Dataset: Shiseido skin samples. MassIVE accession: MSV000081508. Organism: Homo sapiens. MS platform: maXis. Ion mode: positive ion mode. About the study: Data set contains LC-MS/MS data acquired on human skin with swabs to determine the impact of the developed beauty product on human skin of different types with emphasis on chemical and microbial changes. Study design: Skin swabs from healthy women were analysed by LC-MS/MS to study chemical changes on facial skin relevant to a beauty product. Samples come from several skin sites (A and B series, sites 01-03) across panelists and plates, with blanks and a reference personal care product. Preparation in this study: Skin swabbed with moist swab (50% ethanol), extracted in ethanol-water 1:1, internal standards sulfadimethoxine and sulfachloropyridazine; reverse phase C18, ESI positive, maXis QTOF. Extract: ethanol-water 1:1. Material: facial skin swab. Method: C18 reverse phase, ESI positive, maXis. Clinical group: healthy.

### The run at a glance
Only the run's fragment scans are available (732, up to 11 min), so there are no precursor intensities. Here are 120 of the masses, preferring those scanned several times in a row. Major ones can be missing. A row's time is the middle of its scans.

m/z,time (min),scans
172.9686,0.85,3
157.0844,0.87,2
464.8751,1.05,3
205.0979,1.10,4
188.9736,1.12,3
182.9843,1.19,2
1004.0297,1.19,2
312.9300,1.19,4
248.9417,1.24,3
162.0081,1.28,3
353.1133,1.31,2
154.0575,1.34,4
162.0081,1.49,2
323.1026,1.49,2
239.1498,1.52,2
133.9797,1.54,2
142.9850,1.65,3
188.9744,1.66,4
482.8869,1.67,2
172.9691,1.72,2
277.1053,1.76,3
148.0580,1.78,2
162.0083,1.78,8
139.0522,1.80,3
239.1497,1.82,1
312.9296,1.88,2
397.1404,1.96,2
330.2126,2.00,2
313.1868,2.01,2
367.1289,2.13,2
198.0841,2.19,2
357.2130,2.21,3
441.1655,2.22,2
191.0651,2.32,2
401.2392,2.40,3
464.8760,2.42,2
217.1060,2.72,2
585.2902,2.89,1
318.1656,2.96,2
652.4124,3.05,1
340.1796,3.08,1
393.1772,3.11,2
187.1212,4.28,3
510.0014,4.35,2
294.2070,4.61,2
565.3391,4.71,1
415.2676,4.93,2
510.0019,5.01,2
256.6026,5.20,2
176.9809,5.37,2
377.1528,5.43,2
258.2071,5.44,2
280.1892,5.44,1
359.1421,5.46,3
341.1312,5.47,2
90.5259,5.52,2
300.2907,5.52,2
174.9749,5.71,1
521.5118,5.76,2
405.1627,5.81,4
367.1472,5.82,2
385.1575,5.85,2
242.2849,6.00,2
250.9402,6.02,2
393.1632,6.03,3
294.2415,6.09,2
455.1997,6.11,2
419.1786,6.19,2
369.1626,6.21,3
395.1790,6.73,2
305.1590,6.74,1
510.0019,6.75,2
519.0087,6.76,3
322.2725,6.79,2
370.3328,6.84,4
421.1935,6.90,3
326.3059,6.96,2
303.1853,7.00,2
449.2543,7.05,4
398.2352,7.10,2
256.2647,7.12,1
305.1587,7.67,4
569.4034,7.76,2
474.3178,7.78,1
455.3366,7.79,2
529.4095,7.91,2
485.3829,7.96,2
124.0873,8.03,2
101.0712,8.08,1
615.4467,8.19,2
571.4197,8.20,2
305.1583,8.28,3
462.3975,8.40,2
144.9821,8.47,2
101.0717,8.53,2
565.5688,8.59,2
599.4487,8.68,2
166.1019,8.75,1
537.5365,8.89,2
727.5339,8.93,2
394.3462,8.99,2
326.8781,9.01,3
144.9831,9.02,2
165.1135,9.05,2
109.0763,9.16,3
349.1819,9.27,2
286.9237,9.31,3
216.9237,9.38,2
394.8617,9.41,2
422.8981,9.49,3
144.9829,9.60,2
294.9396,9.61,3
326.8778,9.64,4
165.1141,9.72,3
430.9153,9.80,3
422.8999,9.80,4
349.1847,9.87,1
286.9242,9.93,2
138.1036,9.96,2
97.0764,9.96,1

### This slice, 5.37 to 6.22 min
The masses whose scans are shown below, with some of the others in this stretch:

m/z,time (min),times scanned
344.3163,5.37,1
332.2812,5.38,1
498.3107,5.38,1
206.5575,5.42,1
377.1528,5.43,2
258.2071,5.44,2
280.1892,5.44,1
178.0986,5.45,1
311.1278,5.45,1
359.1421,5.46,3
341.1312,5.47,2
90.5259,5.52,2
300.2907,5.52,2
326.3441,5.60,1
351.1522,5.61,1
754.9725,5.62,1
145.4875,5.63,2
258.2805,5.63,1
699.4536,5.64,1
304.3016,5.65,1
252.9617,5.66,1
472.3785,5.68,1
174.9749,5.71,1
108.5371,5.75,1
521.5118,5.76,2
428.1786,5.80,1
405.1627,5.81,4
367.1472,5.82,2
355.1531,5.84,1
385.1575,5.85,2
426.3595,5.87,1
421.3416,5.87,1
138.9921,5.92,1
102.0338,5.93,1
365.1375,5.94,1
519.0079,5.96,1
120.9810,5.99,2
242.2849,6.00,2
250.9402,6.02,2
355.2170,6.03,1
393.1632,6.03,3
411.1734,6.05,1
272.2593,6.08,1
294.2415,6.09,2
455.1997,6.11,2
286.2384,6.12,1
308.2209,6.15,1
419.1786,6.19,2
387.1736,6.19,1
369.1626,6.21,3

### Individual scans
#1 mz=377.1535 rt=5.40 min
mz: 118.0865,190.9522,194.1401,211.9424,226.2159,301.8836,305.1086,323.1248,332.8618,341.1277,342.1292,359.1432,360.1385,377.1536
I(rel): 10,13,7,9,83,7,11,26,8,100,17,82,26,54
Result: Best ion formula, uncertain: C22H21N2O4+. This scan alone may not settle the call.
Chance of each structure for C22H20N2O4 [M+H]+:
- 24% 2,5-bis(4-methylanilino)terephthalic acid, Cc1ccc(Nc2cc(C(=O)O)c(Nc3ccc(C)cc3)cc2C(=O)O)cc1
- 6% 2,5-bis(2-methylanilino)terephthalic acid, Cc1ccccc1Nc1cc(C(=O)O)c(Nc2ccccc2C)cc1C(=O)O
- 70% something else
Annotated peaks:
- 118.0865 C5H12NO2+
- 305.1086 C22H13N2+
- 323.1248 C20H19O4+ (loss of C2H2N2)
- 341.1277 C22H17N2O2+ (loss of 2 H2O)
- 359.1432 C22H19N2O3+ (loss of H2O)
- 377.1536 C22H21N2O4+ precursor

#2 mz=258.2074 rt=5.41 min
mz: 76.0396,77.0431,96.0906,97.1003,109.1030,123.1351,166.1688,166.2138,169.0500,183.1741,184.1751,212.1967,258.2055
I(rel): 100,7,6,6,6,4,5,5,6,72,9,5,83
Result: Tentatively N-Lauroylglycine, CCCCCCCCCCCC(=O)NCC(=O)O or a related isomer (C14H27NO3, [M+H]+). This scan alone may not settle the call.
Annotated peaks:
- 76.0396 C2H6NO2+
- 97.1003 C7H13+
- 109.1030 C8H13+
- 183.1741 C12H23O+ (loss of C2H5NO2)
- 258.2055 C14H28NO3+ precursor

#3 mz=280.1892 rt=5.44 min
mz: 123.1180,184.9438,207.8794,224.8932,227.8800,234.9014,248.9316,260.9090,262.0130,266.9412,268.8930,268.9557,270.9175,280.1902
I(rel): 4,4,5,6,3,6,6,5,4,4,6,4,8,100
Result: Appears at about the same time as scan 2, and the two masses fit one molecule, C14H27NO3, as [M+H]+ there and [M+Na]+ here. So this ion is probably C14H27NNaO3+.

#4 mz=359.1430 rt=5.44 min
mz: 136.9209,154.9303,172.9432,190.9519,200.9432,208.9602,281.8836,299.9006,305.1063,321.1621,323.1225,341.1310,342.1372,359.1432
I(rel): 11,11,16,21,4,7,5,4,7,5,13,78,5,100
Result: Precursor loses H2O to 341.1310, 2 H2O to 323.1225.

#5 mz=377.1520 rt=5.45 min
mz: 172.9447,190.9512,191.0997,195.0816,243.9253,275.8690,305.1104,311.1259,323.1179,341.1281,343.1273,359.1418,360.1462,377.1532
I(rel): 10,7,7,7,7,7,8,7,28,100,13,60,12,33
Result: Best ion formula, uncertain: C22H21N2O4+. This scan alone may not settle the call.
Chance of each structure for C22H20N2O4 [M+H]+:
- 24% 2,5-bis(4-methylanilino)terephthalic acid, Cc1ccc(Nc2cc(C(=O)O)c(Nc3ccc(C)cc3)cc2C(=O)O)cc1
- 6% 2,5-bis(2-methylanilino)terephthalic acid, Cc1ccccc1Nc1cc(C(=O)O)c(Nc2ccccc2C)cc1C(=O)O
- 70% something else
Annotated peaks:
- 195.0816 C14H11O+
- 305.1104 C22H13N2+
- 311.1259 C19H19O4+ (loss of C3H2N2)
- 323.1179 C22H15N2O+ (loss of 3 H2O)
- 341.1281 C22H17N2O2+ (loss of 2 H2O)
- 359.1418 C22H19N2O3+ (loss of H2O)
- 377.1532 C22H21N2O4+ precursor

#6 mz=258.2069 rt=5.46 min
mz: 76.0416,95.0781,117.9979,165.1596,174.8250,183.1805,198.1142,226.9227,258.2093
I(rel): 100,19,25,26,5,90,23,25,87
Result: Ion formula C14H28NO3+; adduct and structure open. This scan alone may not settle the call. Much of the strong signal is not assigned to this ion.

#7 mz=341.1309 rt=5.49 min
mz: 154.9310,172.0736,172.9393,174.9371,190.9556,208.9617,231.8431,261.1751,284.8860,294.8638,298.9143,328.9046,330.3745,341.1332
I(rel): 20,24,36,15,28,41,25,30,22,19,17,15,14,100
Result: Precursor loses SO3 to 261.1751.

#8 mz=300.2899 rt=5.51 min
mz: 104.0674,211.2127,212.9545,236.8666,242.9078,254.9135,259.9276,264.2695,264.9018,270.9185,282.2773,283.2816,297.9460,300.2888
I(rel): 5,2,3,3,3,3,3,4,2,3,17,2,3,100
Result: C18H38NO2+; most likely C18H37NO2 as [M+H]+. No structure assigned.

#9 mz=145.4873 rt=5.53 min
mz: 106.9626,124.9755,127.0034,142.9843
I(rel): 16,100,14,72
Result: Reads as inorganic or metal-containing ion. This scan alone may not settle the call.

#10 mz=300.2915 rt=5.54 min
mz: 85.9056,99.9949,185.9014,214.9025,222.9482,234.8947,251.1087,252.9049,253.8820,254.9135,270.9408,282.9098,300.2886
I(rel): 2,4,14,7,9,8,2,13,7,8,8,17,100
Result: Best ion formula, uncertain: C18H38NO2+. This scan alone may not settle the call.

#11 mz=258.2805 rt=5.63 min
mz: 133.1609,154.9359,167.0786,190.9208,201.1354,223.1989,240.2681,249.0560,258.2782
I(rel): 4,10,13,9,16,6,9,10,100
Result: Best ion formula, uncertain: C16H36NO+. This scan alone may not settle the call.

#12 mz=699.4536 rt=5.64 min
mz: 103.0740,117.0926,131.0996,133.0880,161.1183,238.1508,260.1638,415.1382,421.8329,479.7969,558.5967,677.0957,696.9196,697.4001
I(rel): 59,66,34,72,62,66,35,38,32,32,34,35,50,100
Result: No annotation.

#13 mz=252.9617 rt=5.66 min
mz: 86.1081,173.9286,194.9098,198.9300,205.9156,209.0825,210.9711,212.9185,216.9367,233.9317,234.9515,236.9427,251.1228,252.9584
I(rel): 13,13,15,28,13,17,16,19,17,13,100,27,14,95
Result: Precursor loses H2O to 234.9515, 3 H2O to 198.9300.

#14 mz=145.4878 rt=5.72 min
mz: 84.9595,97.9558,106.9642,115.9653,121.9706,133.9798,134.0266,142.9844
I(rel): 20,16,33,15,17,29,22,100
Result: Reads as inorganic or metal-containing ion.

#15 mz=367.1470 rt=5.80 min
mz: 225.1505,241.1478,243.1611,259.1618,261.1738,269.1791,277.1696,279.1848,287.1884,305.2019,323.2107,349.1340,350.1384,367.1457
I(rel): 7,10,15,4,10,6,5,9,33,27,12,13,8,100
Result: Precursor loses H2O to 349.1340, SO3 to 287.1884.

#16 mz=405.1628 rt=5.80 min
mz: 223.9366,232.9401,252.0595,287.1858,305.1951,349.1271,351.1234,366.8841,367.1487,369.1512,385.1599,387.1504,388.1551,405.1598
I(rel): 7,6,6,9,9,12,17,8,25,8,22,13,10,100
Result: Precursor loses H2O to 387.1504, HF to 385.1599.

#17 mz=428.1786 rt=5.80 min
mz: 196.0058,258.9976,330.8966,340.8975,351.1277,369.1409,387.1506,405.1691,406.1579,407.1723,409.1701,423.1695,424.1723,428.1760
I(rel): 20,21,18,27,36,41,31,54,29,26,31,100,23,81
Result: No annotation.

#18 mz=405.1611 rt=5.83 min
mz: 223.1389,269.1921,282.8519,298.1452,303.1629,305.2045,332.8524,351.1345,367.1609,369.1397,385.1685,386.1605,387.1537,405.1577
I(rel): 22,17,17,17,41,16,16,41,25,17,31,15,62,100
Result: Precursor loses H2O to 387.1537, 2 H2O to 369.1397.

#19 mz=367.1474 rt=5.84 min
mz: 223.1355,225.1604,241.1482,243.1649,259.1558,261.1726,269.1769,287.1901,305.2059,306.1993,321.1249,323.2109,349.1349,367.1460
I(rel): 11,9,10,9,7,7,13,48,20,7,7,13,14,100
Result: Precursor loses H2O to 349.1349, SO3 to 287.1901.

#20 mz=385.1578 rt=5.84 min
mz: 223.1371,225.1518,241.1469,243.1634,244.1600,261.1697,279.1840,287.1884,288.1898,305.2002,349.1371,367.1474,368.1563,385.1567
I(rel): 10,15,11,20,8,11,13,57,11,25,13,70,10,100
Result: Tentative formulas, best first: C21H25N2O3S+, score 0.56. The first would be C21H24N2O3S as [M+H]+. If C21H25N2O3S+: fragments: 367.1474 C21H23N2O2S+, 349.1371 C21H21N2OS+, 305.2002 C21H25N2+, 279.1840 C19H23N2+. Precursor loses H2O to 367.1474, 2 H2O to 349.1371, SO3 to 305.2002.

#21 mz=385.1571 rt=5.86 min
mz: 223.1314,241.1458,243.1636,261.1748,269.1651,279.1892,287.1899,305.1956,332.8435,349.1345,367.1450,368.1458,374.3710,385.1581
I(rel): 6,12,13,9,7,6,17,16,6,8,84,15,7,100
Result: Precursor loses H2O to 367.1450, 2 H2O to 349.1345.

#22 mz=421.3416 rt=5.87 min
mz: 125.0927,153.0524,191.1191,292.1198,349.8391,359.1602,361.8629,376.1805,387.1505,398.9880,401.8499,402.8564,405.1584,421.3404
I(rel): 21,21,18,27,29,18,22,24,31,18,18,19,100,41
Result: Best ion formula, uncertain: C23H46N2NaO3+. Another ion of the same compound would help confirm this. Much of the strong signal is not assigned to this ion.

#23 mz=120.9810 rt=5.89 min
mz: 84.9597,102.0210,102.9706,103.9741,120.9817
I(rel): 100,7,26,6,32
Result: Reads as inorganic or metal-containing ion. This scan alone may not settle the call.

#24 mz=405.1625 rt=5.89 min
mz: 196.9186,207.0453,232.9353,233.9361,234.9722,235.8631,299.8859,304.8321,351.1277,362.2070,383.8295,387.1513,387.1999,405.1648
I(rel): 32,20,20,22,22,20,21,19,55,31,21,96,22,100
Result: Precursor loses H2O to 387.1513, 3 H2O to 351.1277.

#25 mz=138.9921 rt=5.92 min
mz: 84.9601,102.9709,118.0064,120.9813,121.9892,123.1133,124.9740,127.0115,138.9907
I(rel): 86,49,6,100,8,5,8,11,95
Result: Likely calcium adduct ion: CaCH7O5+.

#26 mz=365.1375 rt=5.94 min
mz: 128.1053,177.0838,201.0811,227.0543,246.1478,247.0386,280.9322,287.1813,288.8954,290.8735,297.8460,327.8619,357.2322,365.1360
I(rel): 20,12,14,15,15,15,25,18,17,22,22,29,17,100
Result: Ion formula C20H22NaO5+; adduct and structure open. Another ion of the same compound would help confirm this. Much of the strong signal is not assigned to this ion.

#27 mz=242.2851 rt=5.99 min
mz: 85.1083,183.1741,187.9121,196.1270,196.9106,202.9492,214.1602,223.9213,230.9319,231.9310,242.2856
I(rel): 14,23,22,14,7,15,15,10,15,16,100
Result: Best ion formula, uncertain: C16H36N+. This scan alone may not settle the call. Much of the strong signal is not assigned to this ion.

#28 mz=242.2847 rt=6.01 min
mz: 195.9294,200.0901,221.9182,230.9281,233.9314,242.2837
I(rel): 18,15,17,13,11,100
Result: Best ion formula, uncertain: C16H36N+.

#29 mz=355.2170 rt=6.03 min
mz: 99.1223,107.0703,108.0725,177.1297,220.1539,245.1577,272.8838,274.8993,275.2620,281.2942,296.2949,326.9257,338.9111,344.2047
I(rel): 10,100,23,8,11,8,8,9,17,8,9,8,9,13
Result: Tentatively 2-(2-dodecoxyethoxy)ethyl hydrogen sulfate, CCCCCCCCCCCCOCCOCCOS(=O)(=O)O or a related isomer (C16H34O6S, [M+H]+). Likely class: Organic sulfuric acids and derivatives. This scan alone may not settle the call.
Annotated peaks:
- 107.0703 C4H11O3+
- 177.1297 C9H21OS+
- 245.1577 C13H25O2S+

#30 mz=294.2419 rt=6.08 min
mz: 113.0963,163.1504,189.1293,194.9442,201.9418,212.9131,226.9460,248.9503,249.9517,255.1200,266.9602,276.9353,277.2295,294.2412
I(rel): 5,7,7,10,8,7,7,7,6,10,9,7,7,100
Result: Best ion formula, uncertain: C18H32NO2+. This scan alone may not settle the call.

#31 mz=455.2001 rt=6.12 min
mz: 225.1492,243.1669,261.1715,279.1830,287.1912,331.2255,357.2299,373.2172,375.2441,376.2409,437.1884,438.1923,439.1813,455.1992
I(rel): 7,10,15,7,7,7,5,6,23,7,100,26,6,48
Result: Precursor loses H2O to 437.1884, SO3 to 375.2441.

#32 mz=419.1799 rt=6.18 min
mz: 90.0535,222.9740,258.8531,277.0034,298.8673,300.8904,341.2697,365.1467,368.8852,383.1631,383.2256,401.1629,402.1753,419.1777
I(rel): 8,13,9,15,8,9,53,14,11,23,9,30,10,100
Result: Precursor loses 3 H2O to 365.1467.

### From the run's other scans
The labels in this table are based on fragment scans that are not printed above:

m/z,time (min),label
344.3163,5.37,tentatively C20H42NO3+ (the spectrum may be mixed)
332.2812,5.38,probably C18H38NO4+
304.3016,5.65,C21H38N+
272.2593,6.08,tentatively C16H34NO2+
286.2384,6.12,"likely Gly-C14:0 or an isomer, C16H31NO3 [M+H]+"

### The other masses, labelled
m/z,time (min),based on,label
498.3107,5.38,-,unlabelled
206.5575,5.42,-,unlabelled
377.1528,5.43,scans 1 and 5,tentatively C22H21N2O4+
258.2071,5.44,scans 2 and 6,"tentatively N-Lauroylglycine or an isomer, C14H27NO3 [M+H]+"
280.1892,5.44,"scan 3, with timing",probably [M+Na]+ of the molecule that gives 258.2071 (tentatively N-Lauroylglycine or an isomer)
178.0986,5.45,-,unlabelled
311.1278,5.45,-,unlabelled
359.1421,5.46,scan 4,unlabelled
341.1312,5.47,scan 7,unlabelled
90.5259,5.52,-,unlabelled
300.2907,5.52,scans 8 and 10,probably C18H37NO2 [M+H]+
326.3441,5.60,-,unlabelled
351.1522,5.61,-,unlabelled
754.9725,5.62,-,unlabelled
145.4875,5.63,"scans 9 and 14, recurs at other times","probably an inorganic or metal-containing ion (perhaps background, or a peak's tail)"
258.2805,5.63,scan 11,tentatively C16H36NO+
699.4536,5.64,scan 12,unlabelled
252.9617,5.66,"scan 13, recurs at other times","unlabelled (perhaps background, or a peak's tail)"
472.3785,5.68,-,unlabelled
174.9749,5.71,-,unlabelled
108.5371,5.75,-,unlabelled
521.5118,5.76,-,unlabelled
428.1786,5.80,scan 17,unlabelled
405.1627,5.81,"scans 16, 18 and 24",unlabelled
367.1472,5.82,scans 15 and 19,unlabelled
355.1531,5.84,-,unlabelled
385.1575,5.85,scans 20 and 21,unlabelled
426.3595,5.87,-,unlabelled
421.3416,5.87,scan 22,tentatively C23H46N2NaO3+ (the spectrum may be mixed)
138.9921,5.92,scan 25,probably a calcium adduct ion
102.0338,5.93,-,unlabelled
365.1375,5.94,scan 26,probably C20H22NaO5+ (the spectrum may be mixed)
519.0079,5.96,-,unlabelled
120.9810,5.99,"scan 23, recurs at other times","probably an inorganic or metal-containing ion (perhaps background, or a peak's tail)"
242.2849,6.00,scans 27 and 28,tentatively C16H36N+ (the spectrum may be mixed)
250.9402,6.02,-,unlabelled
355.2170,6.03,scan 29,"tentatively 2-(2-dodecoxyethoxy)ethyl hydrogen sulfate or an isomer, C16H34O6S [M+H]+, usually a lab contaminant"
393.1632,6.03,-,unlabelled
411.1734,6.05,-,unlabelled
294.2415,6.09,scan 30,tentatively C18H32NO2+
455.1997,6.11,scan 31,unlabelled
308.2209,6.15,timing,probably [M+Na]+ of the molecule that gives 286.2384 (likely Gly-C14:0 or an isomer)
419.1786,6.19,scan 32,unlabelled
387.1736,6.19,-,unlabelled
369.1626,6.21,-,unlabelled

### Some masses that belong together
- At 5.44 min, 2 masses probably come from one molecule, tentatively N-Lauroylglycine or an isomer (C14H27NO3): 258.2071 [M+H]+ and 280.1892 [M+Na]+.
- At 6.12 min, 2 masses probably come from one molecule, likely Gly-C14:0 or an isomer (C16H31NO3): 286.2384 [M+H]+ and 308.2209 [M+Na]+.